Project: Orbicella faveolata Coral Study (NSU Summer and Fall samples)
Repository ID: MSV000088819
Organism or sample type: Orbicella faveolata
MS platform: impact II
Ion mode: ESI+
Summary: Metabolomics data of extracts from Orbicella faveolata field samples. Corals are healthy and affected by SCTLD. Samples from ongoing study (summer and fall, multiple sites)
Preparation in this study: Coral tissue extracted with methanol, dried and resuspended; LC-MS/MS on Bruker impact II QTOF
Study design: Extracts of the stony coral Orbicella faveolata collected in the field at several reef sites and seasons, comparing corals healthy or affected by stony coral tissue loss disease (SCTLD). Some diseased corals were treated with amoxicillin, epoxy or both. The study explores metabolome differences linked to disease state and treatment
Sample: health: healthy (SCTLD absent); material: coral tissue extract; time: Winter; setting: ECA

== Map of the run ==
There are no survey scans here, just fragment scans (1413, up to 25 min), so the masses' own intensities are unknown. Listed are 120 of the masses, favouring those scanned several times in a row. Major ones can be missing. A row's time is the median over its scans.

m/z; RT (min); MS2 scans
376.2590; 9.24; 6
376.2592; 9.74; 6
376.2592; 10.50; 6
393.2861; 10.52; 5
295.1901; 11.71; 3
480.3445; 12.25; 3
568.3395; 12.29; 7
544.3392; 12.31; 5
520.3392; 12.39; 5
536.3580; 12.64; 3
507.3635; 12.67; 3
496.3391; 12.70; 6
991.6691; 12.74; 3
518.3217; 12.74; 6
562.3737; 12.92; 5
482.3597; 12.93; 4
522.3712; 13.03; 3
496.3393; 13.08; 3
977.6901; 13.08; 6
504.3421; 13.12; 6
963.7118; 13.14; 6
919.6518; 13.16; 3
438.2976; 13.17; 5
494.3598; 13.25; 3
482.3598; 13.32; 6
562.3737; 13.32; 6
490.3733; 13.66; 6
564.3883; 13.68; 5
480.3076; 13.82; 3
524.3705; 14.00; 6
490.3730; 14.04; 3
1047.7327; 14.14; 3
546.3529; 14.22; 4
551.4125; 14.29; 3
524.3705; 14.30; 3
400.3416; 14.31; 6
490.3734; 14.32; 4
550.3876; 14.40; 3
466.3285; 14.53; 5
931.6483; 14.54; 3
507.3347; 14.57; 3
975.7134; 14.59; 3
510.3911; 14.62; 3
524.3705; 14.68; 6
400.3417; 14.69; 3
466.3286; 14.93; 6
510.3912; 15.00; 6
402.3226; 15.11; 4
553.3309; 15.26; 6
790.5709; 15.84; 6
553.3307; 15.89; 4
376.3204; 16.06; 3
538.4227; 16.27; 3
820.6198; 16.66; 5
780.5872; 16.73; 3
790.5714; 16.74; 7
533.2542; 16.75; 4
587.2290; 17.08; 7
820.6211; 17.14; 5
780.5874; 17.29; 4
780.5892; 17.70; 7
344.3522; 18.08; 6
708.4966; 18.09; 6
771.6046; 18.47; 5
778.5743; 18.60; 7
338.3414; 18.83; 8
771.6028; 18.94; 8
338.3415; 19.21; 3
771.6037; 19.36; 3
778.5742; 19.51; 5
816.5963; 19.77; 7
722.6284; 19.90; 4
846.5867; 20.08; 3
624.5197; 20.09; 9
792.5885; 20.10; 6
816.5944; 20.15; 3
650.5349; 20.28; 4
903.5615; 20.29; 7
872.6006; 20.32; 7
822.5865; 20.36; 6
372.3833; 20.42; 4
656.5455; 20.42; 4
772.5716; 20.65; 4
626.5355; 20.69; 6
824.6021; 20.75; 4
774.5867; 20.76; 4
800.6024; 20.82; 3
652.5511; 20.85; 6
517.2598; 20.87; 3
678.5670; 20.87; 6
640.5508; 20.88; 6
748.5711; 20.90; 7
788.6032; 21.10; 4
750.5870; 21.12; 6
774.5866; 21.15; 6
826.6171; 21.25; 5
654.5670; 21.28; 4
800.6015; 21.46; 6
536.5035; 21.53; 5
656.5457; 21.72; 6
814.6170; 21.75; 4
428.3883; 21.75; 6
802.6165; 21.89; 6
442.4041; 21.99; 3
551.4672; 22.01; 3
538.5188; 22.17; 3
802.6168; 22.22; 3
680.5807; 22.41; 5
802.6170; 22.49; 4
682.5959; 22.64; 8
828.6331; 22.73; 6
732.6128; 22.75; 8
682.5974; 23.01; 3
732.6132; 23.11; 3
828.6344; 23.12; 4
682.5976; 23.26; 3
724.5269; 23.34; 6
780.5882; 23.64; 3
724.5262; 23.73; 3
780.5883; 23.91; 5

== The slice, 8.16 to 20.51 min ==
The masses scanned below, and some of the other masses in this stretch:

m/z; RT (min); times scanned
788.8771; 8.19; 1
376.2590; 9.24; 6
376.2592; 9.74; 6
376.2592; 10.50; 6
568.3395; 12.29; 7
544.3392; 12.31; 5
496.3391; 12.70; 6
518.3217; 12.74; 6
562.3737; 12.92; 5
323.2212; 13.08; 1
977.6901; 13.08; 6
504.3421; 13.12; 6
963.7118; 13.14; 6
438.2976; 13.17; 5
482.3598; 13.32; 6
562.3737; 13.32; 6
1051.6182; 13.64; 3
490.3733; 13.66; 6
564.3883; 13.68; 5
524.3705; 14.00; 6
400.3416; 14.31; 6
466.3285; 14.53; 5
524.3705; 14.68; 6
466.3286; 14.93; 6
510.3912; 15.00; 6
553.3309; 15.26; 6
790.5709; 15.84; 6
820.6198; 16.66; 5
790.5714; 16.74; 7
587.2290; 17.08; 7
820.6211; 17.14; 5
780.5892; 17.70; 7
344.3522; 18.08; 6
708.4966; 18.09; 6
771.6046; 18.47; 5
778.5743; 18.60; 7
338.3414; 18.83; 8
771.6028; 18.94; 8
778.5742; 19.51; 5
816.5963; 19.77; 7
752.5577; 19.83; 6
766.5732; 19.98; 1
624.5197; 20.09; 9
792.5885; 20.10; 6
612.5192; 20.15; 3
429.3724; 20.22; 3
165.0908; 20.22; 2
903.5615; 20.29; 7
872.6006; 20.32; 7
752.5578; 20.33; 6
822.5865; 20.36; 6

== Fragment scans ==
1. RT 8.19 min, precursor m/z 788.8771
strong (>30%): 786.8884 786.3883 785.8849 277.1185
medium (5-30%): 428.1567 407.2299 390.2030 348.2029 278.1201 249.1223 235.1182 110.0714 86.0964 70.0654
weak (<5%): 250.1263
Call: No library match. No formula scored well. Small ions: 110.0714 C5H8N3+, 86.0964 C5H12N+, 70.0654 C4H8N+. Often a marker: 110.0714 (histidine immonium), 86.0964 (leucine or isoleucine immonium); isomers are possible.

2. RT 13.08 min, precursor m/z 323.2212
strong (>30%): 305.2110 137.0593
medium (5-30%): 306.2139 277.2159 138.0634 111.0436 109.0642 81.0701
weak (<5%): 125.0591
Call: The ion is C19H31O4+.
Assigned peaks: 305.2110 = C19H29O3+ loss of H2O | 277.2159 = C18H29O2+ loss of CH2O2 | 137.0593 = C8H9O2+ | 125.0591 = C7H9O2+ | 111.0436 = C6H7O2+ | 109.0642 = C7H9O+ | 81.0701 = C6H9+

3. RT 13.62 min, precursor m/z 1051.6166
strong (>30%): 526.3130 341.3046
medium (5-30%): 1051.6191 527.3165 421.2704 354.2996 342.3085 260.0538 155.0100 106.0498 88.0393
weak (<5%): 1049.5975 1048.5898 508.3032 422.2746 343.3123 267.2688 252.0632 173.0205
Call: The ion is C48H97N2O18P2+.
Assigned peaks: 1051.6191 = C48H97N2O18P2+ precursor | 354.2996 = C21H40NO3+ | 341.3046 = C21H41O3+ | 267.2688 = C18H35O+ | 260.0538 = C6H15NO8P+ | 173.0205 = C3H10O6P+ | 155.0100 = C3H8O5P+ | 106.0498 = C3H8NO3+ | 88.0393 = C3H6NO2+

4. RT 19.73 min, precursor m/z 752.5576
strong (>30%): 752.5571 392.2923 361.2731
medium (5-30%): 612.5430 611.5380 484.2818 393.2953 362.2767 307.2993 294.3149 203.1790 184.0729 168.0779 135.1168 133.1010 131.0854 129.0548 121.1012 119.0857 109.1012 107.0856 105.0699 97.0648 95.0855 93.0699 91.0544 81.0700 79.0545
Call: The ion is C43H79NO7P+. Likely class: Glycerophospholipids.
Assigned peaks: 752.5571 = C43H79NO7P+ precursor | 611.5380 = C41H71O3+ | 484.2818 = C25H43NO6P+ | 392.2923 = C20H43NO4P+ | 361.2731 = C23H37O3+ | 307.2993 = C21H39O+ | 294.3149 = C20H40N+ | 203.1790 = C15H23+ | 168.0779 = C5H15NO3P+ | 135.1168 = C10H15+ | 133.1010 = C10H13+ | 131.0854 = C10H11+ | 129.0548 = C6H9O3+ | 121.1012 = C9H13+ | 119.0857 = C9H11+ | 109.1012 = C8H13+ | 107.0856 = C8H11+ | 105.0699 = C8H9+ | 97.0648 = C6H9O+ | 95.0855 = C7H11+ | 93.0699 = C7H9+ | 91.0544 = C7H7+ | 81.0700 = C6H9+ | 79.0545 = C6H7+

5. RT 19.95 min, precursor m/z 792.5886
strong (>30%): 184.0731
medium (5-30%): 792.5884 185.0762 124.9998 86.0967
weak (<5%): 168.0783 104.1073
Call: Level 3: PC O-38:6 | C46H82NO7P | [M+H]+.
Assigned peaks: 792.5884 = C46H83NO7P+ precursor | 124.9998 = C2H6O4P+ | 86.0967 = C5H12N+

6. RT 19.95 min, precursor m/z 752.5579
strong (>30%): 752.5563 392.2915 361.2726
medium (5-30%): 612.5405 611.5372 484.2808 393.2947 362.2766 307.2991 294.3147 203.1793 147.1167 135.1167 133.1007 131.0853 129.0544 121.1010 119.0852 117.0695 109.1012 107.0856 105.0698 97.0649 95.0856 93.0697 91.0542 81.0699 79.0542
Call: The ion is C43H79NO7P+.
Assigned peaks: 752.5563 = C43H79NO7P+ precursor | 484.2808 = C25H43NO6P+ | 392.2915 = C20H43NO4P+ | 361.2726 = C23H37O3+ | 307.2991 = C21H39O+ | 294.3147 = C20H40N+ | 203.1793 = C15H23+ | 147.1167 = C11H15+ | 135.1167 = C10H15+ | 133.1007 = C10H13+ | 131.0853 = C10H11+ | 129.0544 = C6H9O3+ | 121.1010 = C9H13+ | 119.0852 = C9H11+ | 117.0695 = C9H9+ | 109.1012 = C8H13+ | 107.0856 = C8H11+ | 105.0698 = C8H9+ | 97.0649 = C6H9O+ | 95.0856 = C7H11+ | 93.0697 = C7H9+ | 91.0542 = C7H7+ | 81.0699 = C6H9+ | 79.0542 = C6H7+

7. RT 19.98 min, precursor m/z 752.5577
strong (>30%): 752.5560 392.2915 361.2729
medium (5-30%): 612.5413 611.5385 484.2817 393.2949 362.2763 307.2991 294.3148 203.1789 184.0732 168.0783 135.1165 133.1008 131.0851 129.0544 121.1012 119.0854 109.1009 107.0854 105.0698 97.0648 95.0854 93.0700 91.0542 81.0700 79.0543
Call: The ion is C43H79NO7P+.
Assigned peaks: 752.5560 = C43H79NO7P+ precursor | 611.5385 = C41H71O3+ | 484.2817 = C25H43NO6P+ | 392.2915 = C20H43NO4P+ | 361.2729 = C23H37O3+ | 307.2991 = C21H39O+ | 294.3148 = C20H40N+ | 203.1789 = C15H23+ | 168.0783 = C5H15NO3P+ | 135.1165 = C10H15+ | 133.1008 = C10H13+ | 131.0851 = C10H11+ | 129.0544 = C6H9O3+ | 121.1012 = C9H13+ | 119.0854 = C9H11+ | 109.1009 = C8H13+ | 107.0854 = C8H11+ | 105.0698 = C8H9+ | 97.0648 = C6H9O+ | 95.0854 = C7H11+ | 93.0700 = C7H9+ | 91.0542 = C7H7+ | 81.0700 = C6H9+ | 79.0543 = C6H7+

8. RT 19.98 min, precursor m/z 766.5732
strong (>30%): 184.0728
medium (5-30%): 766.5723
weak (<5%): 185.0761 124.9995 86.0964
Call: [M+H]+ of PC O-36:5, C44H80NO7P (rule-based lipid annotation).

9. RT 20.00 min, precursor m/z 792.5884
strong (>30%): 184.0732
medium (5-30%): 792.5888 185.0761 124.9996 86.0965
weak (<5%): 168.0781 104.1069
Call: Level 3: PC O-38:6 | C46H82NO7P | [M+H]+.
Assigned peaks: 792.5888 = C46H83NO7P+ precursor | 124.9996 = C2H6O4P+ | 86.0965 = C5H12N+

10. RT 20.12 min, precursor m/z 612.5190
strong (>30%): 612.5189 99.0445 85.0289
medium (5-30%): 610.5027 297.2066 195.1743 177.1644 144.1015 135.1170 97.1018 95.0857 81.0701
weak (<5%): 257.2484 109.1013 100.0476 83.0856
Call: Formula only (level 4): ion C36H70NO6+; adduct uncertain.
Assigned peaks: 612.5189 = C36H70NO6+ precursor | 297.2066 = C17H29O4+ | 257.2484 = C16H33O2+ | 195.1743 = C13H23O+ | 177.1644 = C13H21+ | 135.1170 = C10H15+ | 109.1013 = C8H13+ | 99.0445 = C5H7O2+ | 97.1018 = C7H13+ | 95.0857 = C7H11+ | 85.0289 = C4H5O2+ | 83.0856 = C6H11+ | 81.0701 = C6H9+

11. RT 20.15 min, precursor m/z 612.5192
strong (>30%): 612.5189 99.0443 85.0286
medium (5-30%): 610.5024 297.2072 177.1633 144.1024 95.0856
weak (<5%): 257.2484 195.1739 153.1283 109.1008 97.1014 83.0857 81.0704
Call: Level 4: C36H70NO6+.
Assigned peaks: 612.5189 = C36H70NO6+ precursor | 257.2484 = C16H33O2+ | 195.1739 = C13H23O+ | 177.1633 = C13H21+ | 153.1283 = C10H17O+ | 109.1008 = C8H13+ | 99.0443 = C5H7O2+ | 97.1014 = C7H13+ | 95.0856 = C7H11+ | 85.0286 = C4H5O2+ | 83.0857 = C6H11+ | 81.0704 = C6H9+

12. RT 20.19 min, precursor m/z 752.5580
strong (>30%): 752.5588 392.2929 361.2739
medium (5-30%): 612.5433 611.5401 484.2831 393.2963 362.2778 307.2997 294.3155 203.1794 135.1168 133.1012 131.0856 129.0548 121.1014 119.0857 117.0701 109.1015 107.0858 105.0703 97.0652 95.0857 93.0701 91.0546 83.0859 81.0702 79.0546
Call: Ion C43H79NO7P+, likely [M+H]+ of C43H78NO7P; structure open.
Assigned peaks: 752.5588 = C43H79NO7P+ precursor | 611.5401 = C41H71O3+ | 484.2831 = C25H43NO6P+ | 392.2929 = C20H43NO4P+ | 361.2739 = C23H37O3+ | 307.2997 = C21H39O+ | 294.3155 = C20H40N+ | 203.1794 = C15H23+ | 135.1168 = C10H15+ | 133.1012 = C10H13+ | 131.0856 = C10H11+ | 129.0548 = C6H9O3+ | 121.1014 = C9H13+ | 119.0857 = C9H11+ | 117.0701 = C9H9+ | 109.1015 = C8H13+ | 107.0858 = C8H11+ | 105.0703 = C8H9+ | 97.0652 = C6H9O+ | 95.0857 = C7H11+ | 93.0701 = C7H9+ | 91.0546 = C7H7+ | 83.0859 = C6H11+ | 81.0702 = C6H9+ | 79.0546 = C6H7+

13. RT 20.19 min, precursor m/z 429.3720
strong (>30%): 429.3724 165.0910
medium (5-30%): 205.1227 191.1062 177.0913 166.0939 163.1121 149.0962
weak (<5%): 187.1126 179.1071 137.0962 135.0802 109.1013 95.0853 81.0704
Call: The ion is C29H49O2+. Likely class: Prenol lipids.
Assigned peaks: 429.3724 = C29H49O2+ precursor | 205.1227 = C13H17O2+ | 191.1062 = C12H15O2+ | 177.0913 = C11H13O2+ | 165.0910 = C10H13O2+ | 163.1121 = C11H15O+ | 149.0962 = C10H13O+

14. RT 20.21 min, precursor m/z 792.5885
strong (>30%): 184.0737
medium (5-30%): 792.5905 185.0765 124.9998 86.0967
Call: ether phosphatidylcholine; PC O-38:6; C46H82NO7P; [M+H]+.
Assigned peaks: 792.5905 = C46H83NO7P+ precursor | 124.9998 = C2H6O4P+ | 86.0967 = C5H12N+

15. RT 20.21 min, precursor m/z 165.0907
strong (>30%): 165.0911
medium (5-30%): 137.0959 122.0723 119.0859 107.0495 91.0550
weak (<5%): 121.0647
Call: The ion is C10H13O2+. Possibly formed in the source.
Assigned peaks: 165.0911 = C10H13O2+ precursor | 137.0959 = C9H13O+ loss of CO | 122.0723 = C8H10O+• | 121.0647 = C8H9O+ loss of C2H4O | 119.0859 = C9H11+ loss of CH2O2 | 107.0495 = C7H7O+ loss of C3H6O | 91.0550 = C7H7+ loss of C3H6O2

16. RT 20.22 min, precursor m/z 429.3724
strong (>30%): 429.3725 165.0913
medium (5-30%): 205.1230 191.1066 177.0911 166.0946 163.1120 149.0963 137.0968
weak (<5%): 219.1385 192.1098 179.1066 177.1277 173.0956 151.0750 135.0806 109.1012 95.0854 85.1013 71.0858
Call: The ion is C29H49O2+. Likely class: Prenol lipids.
Assigned peaks: 429.3725 = C29H49O2+ precursor | 205.1230 = C13H17O2+ | 191.1066 = C12H15O2+ | 177.0911 = C11H13O2+ | 165.0913 = C10H13O2+ | 163.1120 = C11H15O+ | 149.0963 = C10H13O+ | 137.0968 = C9H13O+
Structure candidates for C29H48O2 [M+H]+, most likely first: Cc1c(C)c2c(c(C)c1O)CCC(C)(C=CCC(C)CCCC(C)CCCC(C)C)O2, p=0.26 | something else, p=0.74

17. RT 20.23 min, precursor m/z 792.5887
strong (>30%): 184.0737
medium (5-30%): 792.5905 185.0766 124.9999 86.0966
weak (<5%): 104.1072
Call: ether phosphatidylcholine; PC O-38:6; C46H82NO7P; [M+H]+.
Assigned peaks: 792.5905 = C46H83NO7P+ precursor | 124.9999 = C2H6O4P+ | 86.0966 = C5H12N+

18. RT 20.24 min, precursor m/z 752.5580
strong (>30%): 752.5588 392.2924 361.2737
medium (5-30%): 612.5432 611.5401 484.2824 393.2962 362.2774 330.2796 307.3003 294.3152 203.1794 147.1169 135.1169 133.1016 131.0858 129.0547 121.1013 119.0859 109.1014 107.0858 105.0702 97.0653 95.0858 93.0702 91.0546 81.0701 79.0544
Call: Ion C43H79NO7P+, likely [M+H]+ of C43H78NO7P; structure open. Likely class: Glycerophospholipids.
Assigned peaks: 752.5588 = C43H79NO7P+ precursor | 611.5401 = C41H71O3+ | 484.2824 = C25H43NO6P+ | 392.2924 = C20H43NO4P+ | 361.2737 = C23H37O3+ | 330.2796 = C22H36NO+ | 307.3003 = C21H39O+ | 294.3152 = C20H40N+ | 203.1794 = C15H23+ | 147.1169 = C11H15+ | 135.1169 = C10H15+ | 133.1016 = C10H13+ | 131.0858 = C10H11+ | 129.0547 = C6H9O3+ | 121.1013 = C9H13+ | 119.0859 = C9H11+ | 109.1014 = C8H13+ | 107.0858 = C8H11+ | 105.0702 = C8H9+ | 97.0653 = C6H9O+ | 95.0858 = C7H11+ | 93.0702 = C7H9+ | 91.0546 = C7H7+ | 81.0701 = C6H9+ | 79.0544 = C6H7+

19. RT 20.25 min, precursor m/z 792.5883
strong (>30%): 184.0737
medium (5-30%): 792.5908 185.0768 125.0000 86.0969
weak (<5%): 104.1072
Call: [M+H]+ of PC O-38:6, C46H82NO7P (rule-based lipid annotation).
Assigned peaks: 792.5908 = C46H83NO7P+ precursor | 125.0000 = C2H6O4P+ | 86.0969 = C5H12N+

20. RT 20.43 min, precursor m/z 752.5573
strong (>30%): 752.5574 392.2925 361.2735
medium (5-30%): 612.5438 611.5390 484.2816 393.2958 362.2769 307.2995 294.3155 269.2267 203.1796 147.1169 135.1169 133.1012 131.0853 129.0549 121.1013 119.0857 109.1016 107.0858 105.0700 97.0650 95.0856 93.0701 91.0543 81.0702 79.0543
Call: Ion C43H79NO7P+, likely [M+H]+ of C43H78NO7P; structure open. Likely class: Glycerophospholipids.
Assigned peaks: 752.5574 = C43H79NO7P+ precursor | 611.5390 = C41H71O3+ | 484.2816 = C25H43NO6P+ | 392.2925 = C20H43NO4P+ | 361.2735 = C23H37O3+ | 307.2995 = C21H39O+ | 294.3155 = C20H40N+ | 269.2267 = C20H29+ | 203.1796 = C15H23+ | 147.1169 = C11H15+ | 135.1169 = C10H15+ | 133.1012 = C10H13+ | 131.0853 = C10H11+ | 129.0549 = C6H9O3+ | 121.1013 = C9H13+ | 119.0857 = C9H11+ | 109.1016 = C8H13+ | 107.0858 = C8H11+ | 105.0700 = C8H9+ | 97.0650 = C6H9O+ | 95.0856 = C7H11+ | 93.0701 = C7H9+ | 91.0543 = C7H7+ | 81.0702 = C6H9+ | 79.0543 = C6H7+

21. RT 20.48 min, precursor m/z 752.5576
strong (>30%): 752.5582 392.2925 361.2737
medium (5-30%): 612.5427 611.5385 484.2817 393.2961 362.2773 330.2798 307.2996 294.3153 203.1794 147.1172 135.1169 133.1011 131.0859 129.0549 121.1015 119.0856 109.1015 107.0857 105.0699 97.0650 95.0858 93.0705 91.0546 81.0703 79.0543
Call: Ion C43H79NO7P+, likely [M+H]+ of C43H78NO7P; structure open.
Assigned peaks: 752.5582 = C43H79NO7P+ precursor | 611.5385 = C41H71O3+ | 484.2817 = C25H43NO6P+ | 392.2925 = C20H43NO4P+ | 361.2737 = C23H37O3+ | 330.2798 = C22H36NO+ | 307.2996 = C21H39O+ | 294.3153 = C20H40N+ | 203.1794 = C15H23+ | 147.1172 = C11H15+ | 135.1169 = C10H15+ | 133.1011 = C10H13+ | 131.0859 = C10H11+ | 129.0549 = C6H9O3+ | 121.1015 = C9H13+ | 119.0856 = C9H11+ | 109.1015 = C8H13+ | 107.0857 = C8H11+ | 105.0699 = C8H9+ | 97.0650 = C6H9O+ | 95.0858 = C7H11+ | 93.0705 = C7H9+ | 91.0546 = C7H7+ | 81.0703 = C6H9+ | 79.0543 = C6H7+

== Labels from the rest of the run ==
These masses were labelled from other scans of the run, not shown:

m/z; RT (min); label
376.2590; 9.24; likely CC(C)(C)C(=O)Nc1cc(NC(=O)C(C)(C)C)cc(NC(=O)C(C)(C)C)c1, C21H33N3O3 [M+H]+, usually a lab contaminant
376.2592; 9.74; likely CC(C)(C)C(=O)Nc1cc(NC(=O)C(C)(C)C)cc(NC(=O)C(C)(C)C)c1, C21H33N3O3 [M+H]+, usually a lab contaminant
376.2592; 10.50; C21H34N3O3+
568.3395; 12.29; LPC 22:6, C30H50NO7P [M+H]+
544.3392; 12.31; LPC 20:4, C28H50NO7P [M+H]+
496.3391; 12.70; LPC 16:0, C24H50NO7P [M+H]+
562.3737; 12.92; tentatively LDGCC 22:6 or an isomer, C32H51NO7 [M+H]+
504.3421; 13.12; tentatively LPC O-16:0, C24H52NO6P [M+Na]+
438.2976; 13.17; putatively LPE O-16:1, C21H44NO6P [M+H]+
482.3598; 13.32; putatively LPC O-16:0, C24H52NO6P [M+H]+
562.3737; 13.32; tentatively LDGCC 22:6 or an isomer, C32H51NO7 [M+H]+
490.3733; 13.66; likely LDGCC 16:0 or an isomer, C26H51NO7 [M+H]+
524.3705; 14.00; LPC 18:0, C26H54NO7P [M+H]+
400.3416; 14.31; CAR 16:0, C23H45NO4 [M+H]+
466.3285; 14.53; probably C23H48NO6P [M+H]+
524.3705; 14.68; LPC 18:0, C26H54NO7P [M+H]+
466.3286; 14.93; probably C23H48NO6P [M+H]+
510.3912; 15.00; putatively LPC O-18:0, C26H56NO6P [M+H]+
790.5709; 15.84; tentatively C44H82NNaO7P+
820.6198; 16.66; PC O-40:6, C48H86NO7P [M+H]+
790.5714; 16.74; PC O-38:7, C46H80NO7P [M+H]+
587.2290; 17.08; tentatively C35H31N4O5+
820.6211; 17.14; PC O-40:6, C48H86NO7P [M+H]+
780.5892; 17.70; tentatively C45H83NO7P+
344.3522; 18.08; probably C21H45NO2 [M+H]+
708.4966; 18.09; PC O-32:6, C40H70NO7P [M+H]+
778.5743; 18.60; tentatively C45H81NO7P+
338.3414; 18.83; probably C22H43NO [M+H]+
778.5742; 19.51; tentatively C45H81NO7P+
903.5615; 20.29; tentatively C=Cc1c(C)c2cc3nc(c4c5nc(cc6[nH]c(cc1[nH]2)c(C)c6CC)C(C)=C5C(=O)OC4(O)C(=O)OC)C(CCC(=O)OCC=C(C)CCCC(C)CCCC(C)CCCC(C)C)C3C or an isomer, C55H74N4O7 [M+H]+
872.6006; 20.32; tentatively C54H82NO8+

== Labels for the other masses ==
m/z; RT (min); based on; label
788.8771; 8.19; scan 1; unassigned
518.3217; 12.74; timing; probably [M+Na]+ of the molecule that gives 496.3391 (LPC 16:0)
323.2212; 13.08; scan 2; C19H31O4+
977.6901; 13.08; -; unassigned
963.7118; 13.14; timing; probably [2M+H]+ of the molecule that gives 504.3421 (tentatively LPC O-16:0)
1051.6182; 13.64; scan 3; C48H97N2O18P2+
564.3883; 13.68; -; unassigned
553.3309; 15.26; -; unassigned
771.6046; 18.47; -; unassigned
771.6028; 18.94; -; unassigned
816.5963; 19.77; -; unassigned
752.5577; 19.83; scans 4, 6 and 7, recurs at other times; C43H79NO7P+ (perhaps background, or a peak's tail)
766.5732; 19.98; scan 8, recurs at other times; PC O-36:5, C44H80NO7P [M+H]+ (perhaps background, or a peak's tail)
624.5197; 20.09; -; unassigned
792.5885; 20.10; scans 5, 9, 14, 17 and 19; PC O-38:6, C46H82NO7P [M+H]+
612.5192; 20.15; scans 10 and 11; C36H70NO6+
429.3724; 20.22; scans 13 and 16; C29H49O2+
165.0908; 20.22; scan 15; C10H13O2+
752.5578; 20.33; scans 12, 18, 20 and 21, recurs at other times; probably C43H78NO7P [M+H]+ (perhaps background, or a peak's tail)
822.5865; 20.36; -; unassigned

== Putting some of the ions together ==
- At 12.70 min, 2 masses probably come from one molecule, LPC 16:0 (C24H50NO7P): 496.3391 [M+H]+ and 518.3217 [M+Na]+.
- At 13.12 min, 2 masses probably come from one molecule, tentatively LPC O-16:0 (C24H52NO6P): 504.3421 [M+Na]+ and 963.7118 [2M+H]+.